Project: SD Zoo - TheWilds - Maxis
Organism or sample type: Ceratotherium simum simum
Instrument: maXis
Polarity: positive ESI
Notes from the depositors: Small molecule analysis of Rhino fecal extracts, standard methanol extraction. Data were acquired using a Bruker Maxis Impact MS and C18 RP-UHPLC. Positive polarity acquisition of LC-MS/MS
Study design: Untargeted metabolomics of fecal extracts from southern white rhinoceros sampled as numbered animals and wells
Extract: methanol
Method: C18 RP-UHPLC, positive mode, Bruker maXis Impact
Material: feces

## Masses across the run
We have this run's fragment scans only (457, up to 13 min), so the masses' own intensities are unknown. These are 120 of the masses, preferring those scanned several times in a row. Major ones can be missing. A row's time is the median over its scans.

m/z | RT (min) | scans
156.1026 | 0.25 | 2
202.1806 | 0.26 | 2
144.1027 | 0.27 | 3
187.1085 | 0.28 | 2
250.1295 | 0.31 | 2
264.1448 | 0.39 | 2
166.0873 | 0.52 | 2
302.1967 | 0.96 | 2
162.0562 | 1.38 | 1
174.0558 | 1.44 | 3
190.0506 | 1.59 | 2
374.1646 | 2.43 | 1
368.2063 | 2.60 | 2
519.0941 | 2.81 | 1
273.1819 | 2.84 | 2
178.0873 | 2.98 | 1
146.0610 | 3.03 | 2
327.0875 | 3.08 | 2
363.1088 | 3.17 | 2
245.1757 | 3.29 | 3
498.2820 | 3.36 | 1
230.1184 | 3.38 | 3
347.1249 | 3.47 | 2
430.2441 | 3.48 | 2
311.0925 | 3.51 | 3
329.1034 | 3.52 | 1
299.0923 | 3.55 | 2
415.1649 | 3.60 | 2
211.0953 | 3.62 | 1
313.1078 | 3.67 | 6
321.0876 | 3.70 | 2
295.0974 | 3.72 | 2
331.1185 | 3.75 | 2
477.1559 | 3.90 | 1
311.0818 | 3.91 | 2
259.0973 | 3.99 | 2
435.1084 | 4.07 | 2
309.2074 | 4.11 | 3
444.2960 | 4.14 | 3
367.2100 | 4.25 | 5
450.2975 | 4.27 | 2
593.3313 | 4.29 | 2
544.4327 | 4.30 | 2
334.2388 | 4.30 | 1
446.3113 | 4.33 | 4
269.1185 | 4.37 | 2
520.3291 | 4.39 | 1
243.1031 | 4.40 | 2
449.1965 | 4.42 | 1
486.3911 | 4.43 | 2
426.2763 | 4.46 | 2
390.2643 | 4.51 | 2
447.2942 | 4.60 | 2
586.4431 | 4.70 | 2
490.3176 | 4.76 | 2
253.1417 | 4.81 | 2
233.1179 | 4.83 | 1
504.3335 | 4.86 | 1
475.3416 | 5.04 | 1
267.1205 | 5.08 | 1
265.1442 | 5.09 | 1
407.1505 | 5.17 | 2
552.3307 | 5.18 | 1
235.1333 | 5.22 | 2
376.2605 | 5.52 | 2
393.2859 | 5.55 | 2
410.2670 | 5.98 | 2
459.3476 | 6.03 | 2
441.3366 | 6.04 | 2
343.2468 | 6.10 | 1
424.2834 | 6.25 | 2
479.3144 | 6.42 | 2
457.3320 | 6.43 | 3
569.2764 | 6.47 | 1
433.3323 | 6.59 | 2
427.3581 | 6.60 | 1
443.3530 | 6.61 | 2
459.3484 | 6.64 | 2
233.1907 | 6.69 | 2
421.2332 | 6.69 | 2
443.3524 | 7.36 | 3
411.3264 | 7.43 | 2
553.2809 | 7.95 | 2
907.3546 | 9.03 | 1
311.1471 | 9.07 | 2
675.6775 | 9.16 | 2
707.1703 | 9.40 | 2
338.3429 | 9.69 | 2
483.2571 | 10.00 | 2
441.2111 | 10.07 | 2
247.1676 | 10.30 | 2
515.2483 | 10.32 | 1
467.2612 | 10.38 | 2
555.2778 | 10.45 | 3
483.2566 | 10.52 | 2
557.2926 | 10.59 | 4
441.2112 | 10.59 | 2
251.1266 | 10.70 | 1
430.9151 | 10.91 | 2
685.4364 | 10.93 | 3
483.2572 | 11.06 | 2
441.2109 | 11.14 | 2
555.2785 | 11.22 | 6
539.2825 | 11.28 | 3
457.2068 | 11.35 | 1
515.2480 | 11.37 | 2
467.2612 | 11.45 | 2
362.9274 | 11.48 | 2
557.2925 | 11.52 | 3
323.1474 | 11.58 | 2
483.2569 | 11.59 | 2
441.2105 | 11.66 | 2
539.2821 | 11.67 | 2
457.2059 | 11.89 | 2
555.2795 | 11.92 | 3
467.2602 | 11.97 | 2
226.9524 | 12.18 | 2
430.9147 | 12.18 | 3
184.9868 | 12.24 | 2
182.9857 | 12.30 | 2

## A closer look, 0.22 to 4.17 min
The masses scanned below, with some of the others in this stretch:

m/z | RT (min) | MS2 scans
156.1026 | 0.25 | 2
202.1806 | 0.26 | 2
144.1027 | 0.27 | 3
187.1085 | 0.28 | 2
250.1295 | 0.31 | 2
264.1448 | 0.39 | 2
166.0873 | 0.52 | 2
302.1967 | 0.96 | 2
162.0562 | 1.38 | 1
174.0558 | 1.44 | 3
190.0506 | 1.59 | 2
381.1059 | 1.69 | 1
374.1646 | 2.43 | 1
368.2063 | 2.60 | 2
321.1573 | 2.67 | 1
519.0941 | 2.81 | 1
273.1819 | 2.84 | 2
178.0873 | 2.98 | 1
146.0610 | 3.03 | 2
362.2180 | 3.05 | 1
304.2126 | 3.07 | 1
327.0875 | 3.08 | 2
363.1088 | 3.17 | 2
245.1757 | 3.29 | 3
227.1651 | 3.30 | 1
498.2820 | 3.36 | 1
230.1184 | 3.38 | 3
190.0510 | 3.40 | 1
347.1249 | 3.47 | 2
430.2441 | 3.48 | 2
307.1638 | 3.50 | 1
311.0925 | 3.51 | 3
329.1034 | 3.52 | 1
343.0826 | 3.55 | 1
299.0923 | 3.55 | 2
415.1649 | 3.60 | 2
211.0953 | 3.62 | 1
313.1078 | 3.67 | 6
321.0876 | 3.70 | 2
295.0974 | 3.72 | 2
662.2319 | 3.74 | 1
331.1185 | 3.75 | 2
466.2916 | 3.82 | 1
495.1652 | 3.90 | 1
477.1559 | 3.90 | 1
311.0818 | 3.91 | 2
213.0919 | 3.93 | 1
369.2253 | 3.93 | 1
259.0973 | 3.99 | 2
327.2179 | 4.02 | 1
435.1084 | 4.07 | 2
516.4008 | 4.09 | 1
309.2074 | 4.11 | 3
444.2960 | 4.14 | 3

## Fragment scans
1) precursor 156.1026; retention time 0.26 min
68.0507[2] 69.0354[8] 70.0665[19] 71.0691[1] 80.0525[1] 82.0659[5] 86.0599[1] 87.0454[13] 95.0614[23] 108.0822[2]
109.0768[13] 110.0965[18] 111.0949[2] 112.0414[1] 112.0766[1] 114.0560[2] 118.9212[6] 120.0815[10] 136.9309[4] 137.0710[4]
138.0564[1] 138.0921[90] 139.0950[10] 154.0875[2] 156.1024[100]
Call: C8H14NO2+; most likely C8H13NO2 as [M+H]+. No structure assigned.
Peak formulas, by exact mass:
69.0354 C4H5O+ (C4H9NO lost)
70.0665 C4H8N+ (C4H6O2 lost)
82.0659 C5H8N+ (C3H6O2 lost)
87.0454 C4H7O2+ (C4H7N lost)
110.0965 C7H12N+ (CH2O2 lost)
120.0815 C8H10N+ (2 H2O lost)
138.0921 C8H12NO+ (H2O lost)
156.1024 precursor
Ranked candidates for C8H13NO2 [M+H]+:
32% Laburninic acid, O=C(O)C1CCN2CCCC12
68% other

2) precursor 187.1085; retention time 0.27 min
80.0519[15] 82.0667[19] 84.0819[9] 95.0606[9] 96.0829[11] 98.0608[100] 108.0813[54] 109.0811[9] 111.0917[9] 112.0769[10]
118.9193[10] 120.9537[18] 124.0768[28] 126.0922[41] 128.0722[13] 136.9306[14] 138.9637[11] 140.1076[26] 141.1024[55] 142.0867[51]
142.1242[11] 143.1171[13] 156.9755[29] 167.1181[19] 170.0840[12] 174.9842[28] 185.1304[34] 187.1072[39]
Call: The ion is C8H15N2O3+.
Peak formulas, by exact mass:
82.0667 C5H8N+
84.0819 C5H10N+
95.0606 C5H7N2+ (C3H8O3 lost)
96.0829 C6H10N+ (C2H5NO3 lost)
98.0608 C5H8NO+ (C3H7NO2 lost)
108.0813 C7H10N+ (CH5NO3 lost)
111.0917 C6H11N2+ (C2H4O3 lost)
112.0769 C6H10NO+ (C2H5NO2 lost)
124.0768 C7H10NO+ (CH5NO2 lost)
126.0922 C7H12NO+ (CH3NO2 lost)
128.0722 C6H10NO2+ (C2H5NO lost)
141.1024 C7H13N2O+ (CH2O2 lost)
142.0867 C7H12NO2+ (CH3NO lost)
170.0840 C8H12NO3+ (NH3 lost)
187.1072 precursor

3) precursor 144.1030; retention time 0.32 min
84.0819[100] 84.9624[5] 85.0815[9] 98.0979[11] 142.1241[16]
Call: The ion is C7H14NO2+.
Peak formulas, by exact mass:
84.0819 C5H10N+ (C2H4O2 lost)
98.0979 C6H12N+ (CH2O2 lost)

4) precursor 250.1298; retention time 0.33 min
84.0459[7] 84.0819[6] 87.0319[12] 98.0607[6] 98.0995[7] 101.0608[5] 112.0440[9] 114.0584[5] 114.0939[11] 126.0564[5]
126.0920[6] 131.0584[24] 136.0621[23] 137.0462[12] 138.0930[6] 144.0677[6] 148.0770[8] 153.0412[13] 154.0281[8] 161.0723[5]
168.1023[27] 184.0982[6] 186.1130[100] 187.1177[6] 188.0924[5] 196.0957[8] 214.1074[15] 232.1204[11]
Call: C10H20NO6+; most likely C10H19NO6 as [M+H]+. No structure assigned.
Peak formulas, by exact mass:
84.0459 C4H6NO+
84.0819 C5H10N+
98.0607 C5H8NO+
101.0608 C5H9O2+
126.0564 C6H8NO2+
126.0920 C7H12NO+
136.0621 C4H10NO4+
137.0462 C4H9O5+
138.0930 C8H12NO+
144.0677 C6H10NO3+
148.0770 C9H10NO+
153.0412 C4H9O6+ (C6H11N lost)
168.1023 C9H14NO2+
184.0982 C9H14NO3+
186.1130 C9H16NO3+ (CH2O2 + H2O lost)
188.0924 C8H14NO4+ (C2H6O2 lost)
214.1074 C10H16NO4+ (2 H2O lost)
232.1204 C10H18NO5+ (H2O lost)

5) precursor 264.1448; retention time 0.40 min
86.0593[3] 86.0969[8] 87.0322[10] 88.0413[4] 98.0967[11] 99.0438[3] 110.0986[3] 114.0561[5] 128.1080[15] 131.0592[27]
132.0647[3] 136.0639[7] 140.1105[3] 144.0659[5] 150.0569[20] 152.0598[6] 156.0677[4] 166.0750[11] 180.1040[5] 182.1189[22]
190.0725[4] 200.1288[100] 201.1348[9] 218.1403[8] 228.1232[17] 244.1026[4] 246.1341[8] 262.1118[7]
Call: C11H22NO6+; most likely C11H21NO6 as [M+H]+. No structure assigned. Likely class: Carboxylic acids and derivatives.
Peak formulas, by exact mass:
86.0969 C5H12N+
98.0967 C6H12N+
114.0561 C5H8NO2+
128.1080 C7H14NO+
144.0659 C6H10NO3+
150.0569 C8H8NO2+
180.1040 C10H14NO2+
182.1189 C10H16NO2+
190.0725 C7H12NO5+ (C4H10O lost)
200.1288 C10H18NO3+ (CH2O2 + H2O lost)
218.1403 C10H20NO4+ (CH2O2 lost)
228.1232 C11H18NO4+ (2 H2O lost)
246.1341 C11H20NO5+ (H2O lost)
Ranked candidates for C11H21NO6 [M+H]+:
12% CC(C)CC(NCC(=O)C(O)C(O)CO)C(=O)O
11% CC(C)CC(NCC1(O)OCC(O)C1O)C(=O)O (in silico)
77% other

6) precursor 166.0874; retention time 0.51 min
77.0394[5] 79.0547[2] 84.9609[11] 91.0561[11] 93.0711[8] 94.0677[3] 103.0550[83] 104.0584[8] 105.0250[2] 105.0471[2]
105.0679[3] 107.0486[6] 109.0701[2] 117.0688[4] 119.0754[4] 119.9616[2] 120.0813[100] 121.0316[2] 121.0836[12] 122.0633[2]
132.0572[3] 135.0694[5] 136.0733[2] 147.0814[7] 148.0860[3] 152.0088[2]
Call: Formula C9H11NO2, ion [M+H]+. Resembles Phenylalanine (NC(Cc1ccccc1)C(=O)O) but not peak for peak; possibly an isomer. Belongs to Organic acids and derivatives / Carboxylic acids and derivatives.
Peak formulas, by exact mass:
79.0547 C6H7+ (C3H5NO2 lost)
91.0561 C7H7+ (C2H5NO2 lost)
93.0711 C7H9+ (C2H3NO2 lost)
103.0550 C8H7+ (CH5NO2 lost)
107.0486 C7H7O+ (C2H5NO lost)
120.0813 C8H10N+ (CH2O2 lost)

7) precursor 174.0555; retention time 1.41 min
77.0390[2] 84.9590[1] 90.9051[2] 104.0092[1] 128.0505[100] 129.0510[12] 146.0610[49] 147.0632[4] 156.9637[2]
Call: The ion is C10H8NO2+. Likely class: Indoles and derivatives.
Peak formulas, by exact mass:
128.0505 C9H6N+ (CH2O2 lost)
146.0610 C9H8NO+ (CO lost)

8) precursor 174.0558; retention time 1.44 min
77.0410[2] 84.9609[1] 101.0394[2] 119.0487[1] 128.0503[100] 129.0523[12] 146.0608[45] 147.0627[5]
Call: The ion is C10H8NO2+. Likely class: Indoles and derivatives.
Peak formulas, by exact mass:
128.0503 C9H6N+ (CH2O2 lost)
146.0608 C9H8NO+ (CO lost)

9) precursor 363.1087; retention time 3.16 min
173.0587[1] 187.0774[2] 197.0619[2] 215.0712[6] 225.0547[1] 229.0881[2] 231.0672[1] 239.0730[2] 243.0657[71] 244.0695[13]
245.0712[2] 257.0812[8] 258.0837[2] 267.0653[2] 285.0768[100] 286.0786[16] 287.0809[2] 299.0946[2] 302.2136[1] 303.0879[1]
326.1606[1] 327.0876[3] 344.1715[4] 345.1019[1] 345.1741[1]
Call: C18H19O8+; most likely C18H18O8 as [M+H]+. No structure assigned.
Peak formulas, by exact mass:
215.0712 C13H11O3+
243.0657 C14H11O4+
257.0812 C15H13O4+
285.0768 C16H13O5+ (C2H6O3 lost)

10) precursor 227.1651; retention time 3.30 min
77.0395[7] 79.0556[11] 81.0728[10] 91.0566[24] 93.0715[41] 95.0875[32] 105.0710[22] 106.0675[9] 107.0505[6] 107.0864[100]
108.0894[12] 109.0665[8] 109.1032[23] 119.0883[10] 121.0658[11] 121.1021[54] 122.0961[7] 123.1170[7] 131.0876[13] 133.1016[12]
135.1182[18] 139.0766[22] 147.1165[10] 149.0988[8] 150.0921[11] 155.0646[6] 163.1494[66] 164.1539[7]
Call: C13H23O3+; most likely C13H22O3 as [M+H]+. No structure assigned.
Peak formulas, by exact mass:
77.0395 C6H5+
79.0556 C6H7+
93.0715 C7H9+
95.0875 C7H11+
105.0710 C8H9+
107.0505 C7H7O+
107.0864 C8H11+
109.0665 C7H9O+
109.1032 C8H13+
121.0658 C8H9O+
121.1021 C9H13+
123.1170 C9H15+
131.0876 C10H11+
133.1016 C10H13+
135.1182 C10H15+ (C3H8O3 lost)
139.0766 C8H11O2+ (C5H12O lost)
147.1165 C11H15+
149.0988 C10H13O+
163.1494 C12H19+ (CH2O2 + H2O lost)

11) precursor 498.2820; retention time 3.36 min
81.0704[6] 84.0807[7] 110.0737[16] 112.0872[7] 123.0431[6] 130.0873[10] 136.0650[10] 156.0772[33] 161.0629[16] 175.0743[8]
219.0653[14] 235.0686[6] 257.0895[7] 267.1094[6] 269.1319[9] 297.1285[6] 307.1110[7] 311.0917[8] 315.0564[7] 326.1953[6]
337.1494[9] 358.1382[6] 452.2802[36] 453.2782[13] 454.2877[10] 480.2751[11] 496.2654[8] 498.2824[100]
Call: Mass differences fit H2O to 480.2751, CH2O2 to 452.2802. Fragments with one fitting formula: 84.0807 C5H10N+.

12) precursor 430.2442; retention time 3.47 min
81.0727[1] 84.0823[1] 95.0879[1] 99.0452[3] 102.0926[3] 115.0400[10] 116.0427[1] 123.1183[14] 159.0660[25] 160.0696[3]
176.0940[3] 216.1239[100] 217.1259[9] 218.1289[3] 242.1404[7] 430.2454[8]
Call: Likely COC(=O)CCC(=O)OCCN1C(C)(C)CC(OC(=O)CCC(=O)OC)CC1(C)C (C21H35NO8, [M+H]+). Likely class: Carboxylic acids and derivatives.
Peak formulas, by exact mass:
115.0400 C5H7O3+ from *C(=O)CCC(=O)OC
123.1183 C9H15+
159.0660 C7H11O4+ from *CCOC(=O)CCC(=O)OC
216.1239 C10H18NO4+
242.1404 C12H20NO4+
430.2454 precursor
Ranked candidates for C21H35NO8 [M+H]+:
78% COC(=O)CCC(=O)OCCN1C(C)(C)CC(OC(=O)CCC(=O)OC)CC1(C)C
22% other

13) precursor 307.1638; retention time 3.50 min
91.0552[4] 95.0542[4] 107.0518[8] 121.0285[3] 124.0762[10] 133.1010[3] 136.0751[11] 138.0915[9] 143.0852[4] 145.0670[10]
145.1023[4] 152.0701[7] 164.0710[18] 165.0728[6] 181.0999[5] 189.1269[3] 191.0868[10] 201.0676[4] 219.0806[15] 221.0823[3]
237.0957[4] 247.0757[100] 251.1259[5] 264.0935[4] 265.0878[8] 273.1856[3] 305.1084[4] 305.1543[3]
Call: The ion is C16H23N2O4+. A better scan would help confirm this. Some main peaks are unassigned, so the spectrum may be mixed.

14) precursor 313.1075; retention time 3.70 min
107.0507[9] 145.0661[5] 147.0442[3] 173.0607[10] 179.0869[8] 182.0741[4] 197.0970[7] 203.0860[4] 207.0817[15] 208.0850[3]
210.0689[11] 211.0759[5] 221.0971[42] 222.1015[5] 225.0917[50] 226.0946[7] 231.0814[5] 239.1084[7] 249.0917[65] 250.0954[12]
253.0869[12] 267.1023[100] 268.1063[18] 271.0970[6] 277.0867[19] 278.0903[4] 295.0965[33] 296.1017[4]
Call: C18H17O5+; most likely C18H16O5 as [M+H]+. No structure assigned.
Peak formulas, by exact mass:
107.0507 C7H7O+
145.0661 C10H9O+
173.0607 C11H9O2+
179.0869 C14H11+
197.0970 C14H13O+
207.0817 C15H11O+
211.0759 C14H11O2+
221.0971 C16H13O+ (C2H4O4 lost)
225.0917 C15H13O2+ (C3H4O3 lost)
231.0814 C17H11O+
239.1084 C16H15O2+ (C2H2O3 lost)
249.0917 C17H13O2+ (CH2O2 + H2O lost)
253.0869 C16H13O3+ (C2H4O2 lost)
267.1023 C17H15O3+ (CH2O2 lost)
271.0970 C16H15O4+ (C2H2O lost)
277.0867 C18H13O3+ (2 H2O lost)
295.0965 C18H15O4+ (H2O lost)

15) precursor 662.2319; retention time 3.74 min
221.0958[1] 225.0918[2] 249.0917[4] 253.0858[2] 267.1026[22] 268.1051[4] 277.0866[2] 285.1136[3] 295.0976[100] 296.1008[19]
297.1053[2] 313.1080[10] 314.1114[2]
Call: Tentative formulas, best first: C28H40NO17+ 0.52. Top candidate: [M+NH4]+ of C28H36O17. If C28H40NO17+: fragments: 313.1080 C18H17O5+, 295.0976 C18H15O4+, 267.1026 C17H15O3+, 249.0917 C17H13O2+.

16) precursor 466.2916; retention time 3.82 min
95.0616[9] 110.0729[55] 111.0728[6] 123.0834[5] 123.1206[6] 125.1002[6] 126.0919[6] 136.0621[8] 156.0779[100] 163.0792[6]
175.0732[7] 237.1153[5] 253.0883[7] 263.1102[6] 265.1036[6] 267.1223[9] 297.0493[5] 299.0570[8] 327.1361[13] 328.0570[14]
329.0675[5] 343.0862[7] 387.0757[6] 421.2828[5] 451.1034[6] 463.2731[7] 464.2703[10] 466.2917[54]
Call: Best ion formula, uncertain: C24H40N3O6+. A better scan would help confirm this.
Peak formulas, by exact mass:
95.0616 C5H7N2+
110.0729 C5H8N3+
126.0919 C7H12NO+
136.0621 C4H10NO4+
156.0779 C6H10N3O2+
175.0732 C6H11N2O4+
253.0883 C16H13O3+
267.1223 C14H19O5+
466.2917 precursor

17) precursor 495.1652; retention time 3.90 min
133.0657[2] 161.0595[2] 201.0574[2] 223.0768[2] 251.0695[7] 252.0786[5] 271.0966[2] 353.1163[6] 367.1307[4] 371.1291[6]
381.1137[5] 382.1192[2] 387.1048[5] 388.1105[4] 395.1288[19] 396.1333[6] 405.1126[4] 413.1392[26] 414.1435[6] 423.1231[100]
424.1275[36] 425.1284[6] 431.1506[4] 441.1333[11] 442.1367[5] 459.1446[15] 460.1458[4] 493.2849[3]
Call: Best ion formula, uncertain: C27H27O9+.
Peak formulas, by exact mass:
353.1163 C24H17O3+
371.1291 C24H19O4+
381.1137 C25H17O4+
395.1288 C26H19O4+
413.1392 C26H21O5+
423.1231 C27H19O5+
431.1506 C26H23O6+ (CH2O2 + H2O lost)
441.1333 C27H21O6+ (3 H2O lost)
459.1446 C27H23O7+ (2 H2O lost)

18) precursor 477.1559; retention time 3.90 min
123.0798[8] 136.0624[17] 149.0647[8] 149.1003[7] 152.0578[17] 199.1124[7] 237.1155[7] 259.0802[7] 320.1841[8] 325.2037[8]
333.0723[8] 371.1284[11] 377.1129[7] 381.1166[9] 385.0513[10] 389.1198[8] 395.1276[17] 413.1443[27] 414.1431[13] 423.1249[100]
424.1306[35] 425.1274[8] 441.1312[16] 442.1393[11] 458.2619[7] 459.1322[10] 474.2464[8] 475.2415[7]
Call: Best ion formula, uncertain: C27H25O8+. A better scan would help confirm this.
Peak formulas, by exact mass:
123.0798 C8H11O+
199.1124 C14H15O+
371.1284 C24H19O4+
381.1166 C25H17O4+
395.1276 C26H19O4+
413.1443 C26H21O5+ (CH2O2 + H2O lost)
423.1249 C27H19O5+ (3 H2O lost)

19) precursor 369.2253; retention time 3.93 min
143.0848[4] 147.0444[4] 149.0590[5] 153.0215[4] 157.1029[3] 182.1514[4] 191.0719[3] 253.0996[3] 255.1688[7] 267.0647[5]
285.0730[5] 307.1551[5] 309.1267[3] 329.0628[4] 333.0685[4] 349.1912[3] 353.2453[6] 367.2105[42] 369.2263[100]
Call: Best ion formula, uncertain: C18H34NaO6+. A better scan would help confirm this.

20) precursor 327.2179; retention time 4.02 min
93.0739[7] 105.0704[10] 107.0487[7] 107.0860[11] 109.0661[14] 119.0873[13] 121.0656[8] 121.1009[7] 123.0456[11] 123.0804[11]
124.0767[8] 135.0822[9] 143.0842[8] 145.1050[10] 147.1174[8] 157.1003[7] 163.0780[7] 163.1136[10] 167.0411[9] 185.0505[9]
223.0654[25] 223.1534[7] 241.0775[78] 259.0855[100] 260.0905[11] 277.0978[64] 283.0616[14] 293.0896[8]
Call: Best ion formula, uncertain: C18H31O5+. A better scan would help confirm this. Some main peaks are unassigned, so the spectrum may be mixed.

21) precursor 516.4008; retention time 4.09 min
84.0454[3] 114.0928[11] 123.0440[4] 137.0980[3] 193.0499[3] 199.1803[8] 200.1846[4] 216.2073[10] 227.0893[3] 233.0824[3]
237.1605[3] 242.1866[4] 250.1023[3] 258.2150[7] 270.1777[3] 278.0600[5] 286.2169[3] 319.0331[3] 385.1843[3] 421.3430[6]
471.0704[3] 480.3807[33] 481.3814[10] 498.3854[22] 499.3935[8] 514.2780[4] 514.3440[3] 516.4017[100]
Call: Best ion formula, uncertain: C27H54N3O6+. A better scan would help confirm this.
Peak formulas, by exact mass:
84.0454 C4H6NO+
114.0928 C6H12NO+
137.0980 C9H13O+
193.0499 C10H9O4+
199.1803 C11H23N2O+
216.2073 C11H26N3O+
233.0824 C13H13O4+
237.1605 C13H21N2O2+
242.1866 C12H24N3O2+
286.2169 C14H28N3O3+
480.3807 C27H50N3O4+ (2 H2O lost)
516.4017 precursor

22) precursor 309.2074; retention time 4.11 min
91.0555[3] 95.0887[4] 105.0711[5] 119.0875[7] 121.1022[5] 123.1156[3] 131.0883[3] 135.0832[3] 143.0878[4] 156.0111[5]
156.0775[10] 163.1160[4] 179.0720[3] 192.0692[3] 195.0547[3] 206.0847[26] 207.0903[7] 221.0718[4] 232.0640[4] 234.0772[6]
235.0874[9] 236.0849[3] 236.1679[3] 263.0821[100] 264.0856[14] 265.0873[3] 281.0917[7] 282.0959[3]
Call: Best ion formula, uncertain: C18H29O4+. A better scan would help confirm this. Some main peaks are unassigned, so the spectrum may be mixed.

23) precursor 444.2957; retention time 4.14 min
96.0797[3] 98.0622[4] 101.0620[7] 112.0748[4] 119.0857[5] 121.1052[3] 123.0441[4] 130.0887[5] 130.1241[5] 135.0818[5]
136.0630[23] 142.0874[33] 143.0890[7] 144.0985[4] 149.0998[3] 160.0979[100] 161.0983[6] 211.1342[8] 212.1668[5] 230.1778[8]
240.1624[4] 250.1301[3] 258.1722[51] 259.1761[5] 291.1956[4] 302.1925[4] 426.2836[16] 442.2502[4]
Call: Best ion formula, uncertain: C23H42NO7+. This spectrum alone may not be enough to confirm it.
Peak formulas, by exact mass:
101.0620 C5H9O2+
119.0857 C9H11+
130.0887 C6H12NO2+
130.1241 C7H16NO+
135.0818 C9H11O+
136.0630 C4H10NO4+
142.0874 C7H12NO2+
160.0979 C7H14NO3+
211.1342 C12H19O3+
212.1668 C12H22NO2+
230.1778 C12H24NO3+
240.1624 C13H22NO3+
258.1722 C13H24NO4+

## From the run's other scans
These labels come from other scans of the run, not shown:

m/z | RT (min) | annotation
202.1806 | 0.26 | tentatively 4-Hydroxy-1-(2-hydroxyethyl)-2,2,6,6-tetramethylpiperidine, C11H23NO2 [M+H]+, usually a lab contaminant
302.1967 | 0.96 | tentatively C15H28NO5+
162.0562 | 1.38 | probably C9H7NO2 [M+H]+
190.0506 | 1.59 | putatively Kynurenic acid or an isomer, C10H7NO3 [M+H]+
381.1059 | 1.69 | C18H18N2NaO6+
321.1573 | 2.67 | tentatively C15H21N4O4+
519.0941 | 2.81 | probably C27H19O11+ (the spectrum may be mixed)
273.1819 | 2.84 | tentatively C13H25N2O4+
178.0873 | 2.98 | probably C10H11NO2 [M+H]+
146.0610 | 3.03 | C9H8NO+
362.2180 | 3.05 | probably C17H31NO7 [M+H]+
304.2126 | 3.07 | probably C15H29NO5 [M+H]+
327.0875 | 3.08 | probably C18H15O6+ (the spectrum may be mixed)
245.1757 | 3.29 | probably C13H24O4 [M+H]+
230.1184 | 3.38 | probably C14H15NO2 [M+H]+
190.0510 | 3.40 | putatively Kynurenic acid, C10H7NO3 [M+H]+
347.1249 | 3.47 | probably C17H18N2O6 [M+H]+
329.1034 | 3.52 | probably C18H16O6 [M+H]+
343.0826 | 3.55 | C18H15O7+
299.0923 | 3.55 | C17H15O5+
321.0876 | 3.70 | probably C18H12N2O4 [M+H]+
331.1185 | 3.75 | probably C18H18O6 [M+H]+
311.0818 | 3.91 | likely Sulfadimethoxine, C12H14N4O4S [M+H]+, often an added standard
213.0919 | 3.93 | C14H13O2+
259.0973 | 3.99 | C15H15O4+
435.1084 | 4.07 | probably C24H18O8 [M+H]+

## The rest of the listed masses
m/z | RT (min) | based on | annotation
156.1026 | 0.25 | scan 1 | probably C8H13NO2 [M+H]+
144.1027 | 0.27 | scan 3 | C7H14NO2+
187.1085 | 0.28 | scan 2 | C8H15N2O3+
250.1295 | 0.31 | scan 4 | probably C10H19NO6 [M+H]+
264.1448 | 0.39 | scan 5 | probably C11H21NO6 [M+H]+
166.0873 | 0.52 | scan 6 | tentatively Phenylalanine or an isomer, C9H11NO2 [M+H]+
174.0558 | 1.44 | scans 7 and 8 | C10H8NO2+
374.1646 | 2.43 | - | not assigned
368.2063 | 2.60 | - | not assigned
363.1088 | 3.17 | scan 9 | probably C18H18O8 [M+H]+
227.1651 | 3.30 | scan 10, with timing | probably [M+H-H2O]+ of the molecule that gives 245.1757 (C13H24O4)
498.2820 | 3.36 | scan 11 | not assigned
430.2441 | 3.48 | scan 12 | likely COC(=O)CCC(=O)OCCN1C(C)(C)CC(OC(=O)CCC(=O)OC)CC1(C)C, C21H35NO8 [M+H]+, usually a lab contaminant
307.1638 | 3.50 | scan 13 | probably C16H23N2O4+ (the spectrum may be mixed)
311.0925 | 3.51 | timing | probably [M+H-H2O]+ of the molecule that gives 329.1034 (C18H16O6)
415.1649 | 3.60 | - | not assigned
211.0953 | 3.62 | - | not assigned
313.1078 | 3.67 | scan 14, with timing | probably [M+H-H2O]+ of the molecule that gives 331.1185 (C18H18O6)
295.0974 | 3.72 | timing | probably [M+H-2H2O]+ of the molecule that gives 331.1185 (C18H18O6)
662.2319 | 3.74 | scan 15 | not assigned
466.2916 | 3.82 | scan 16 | tentatively C24H40N3O6+
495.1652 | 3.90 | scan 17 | tentatively C27H27O9+
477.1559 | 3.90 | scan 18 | tentatively C27H25O8+
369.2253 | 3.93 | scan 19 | tentatively C18H34NaO6+
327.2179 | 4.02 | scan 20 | tentatively C18H31O5+ (the spectrum may be mixed)
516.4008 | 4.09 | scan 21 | tentatively C27H54N3O6+
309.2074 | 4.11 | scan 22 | tentatively C18H29O4+ (the spectrum may be mixed)
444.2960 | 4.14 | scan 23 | tentatively C23H42NO7+

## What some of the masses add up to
- At 3.29 min, 2 masses probably come from one molecule, C13H24O4: 245.1757 [M+H]+ and 227.1651 [M+H-H2O]+.
- At 3.52 min, 2 masses probably come from one molecule, C18H16O6: 329.1034 [M+H]+ and 311.0925 [M+H-H2O]+.
- At 3.75 min, 3 masses probably come from one molecule, C18H18O6: 331.1185 [M+H]+, 313.1078 [M+H-H2O]+ and 295.0974 [M+H-2H2O]+.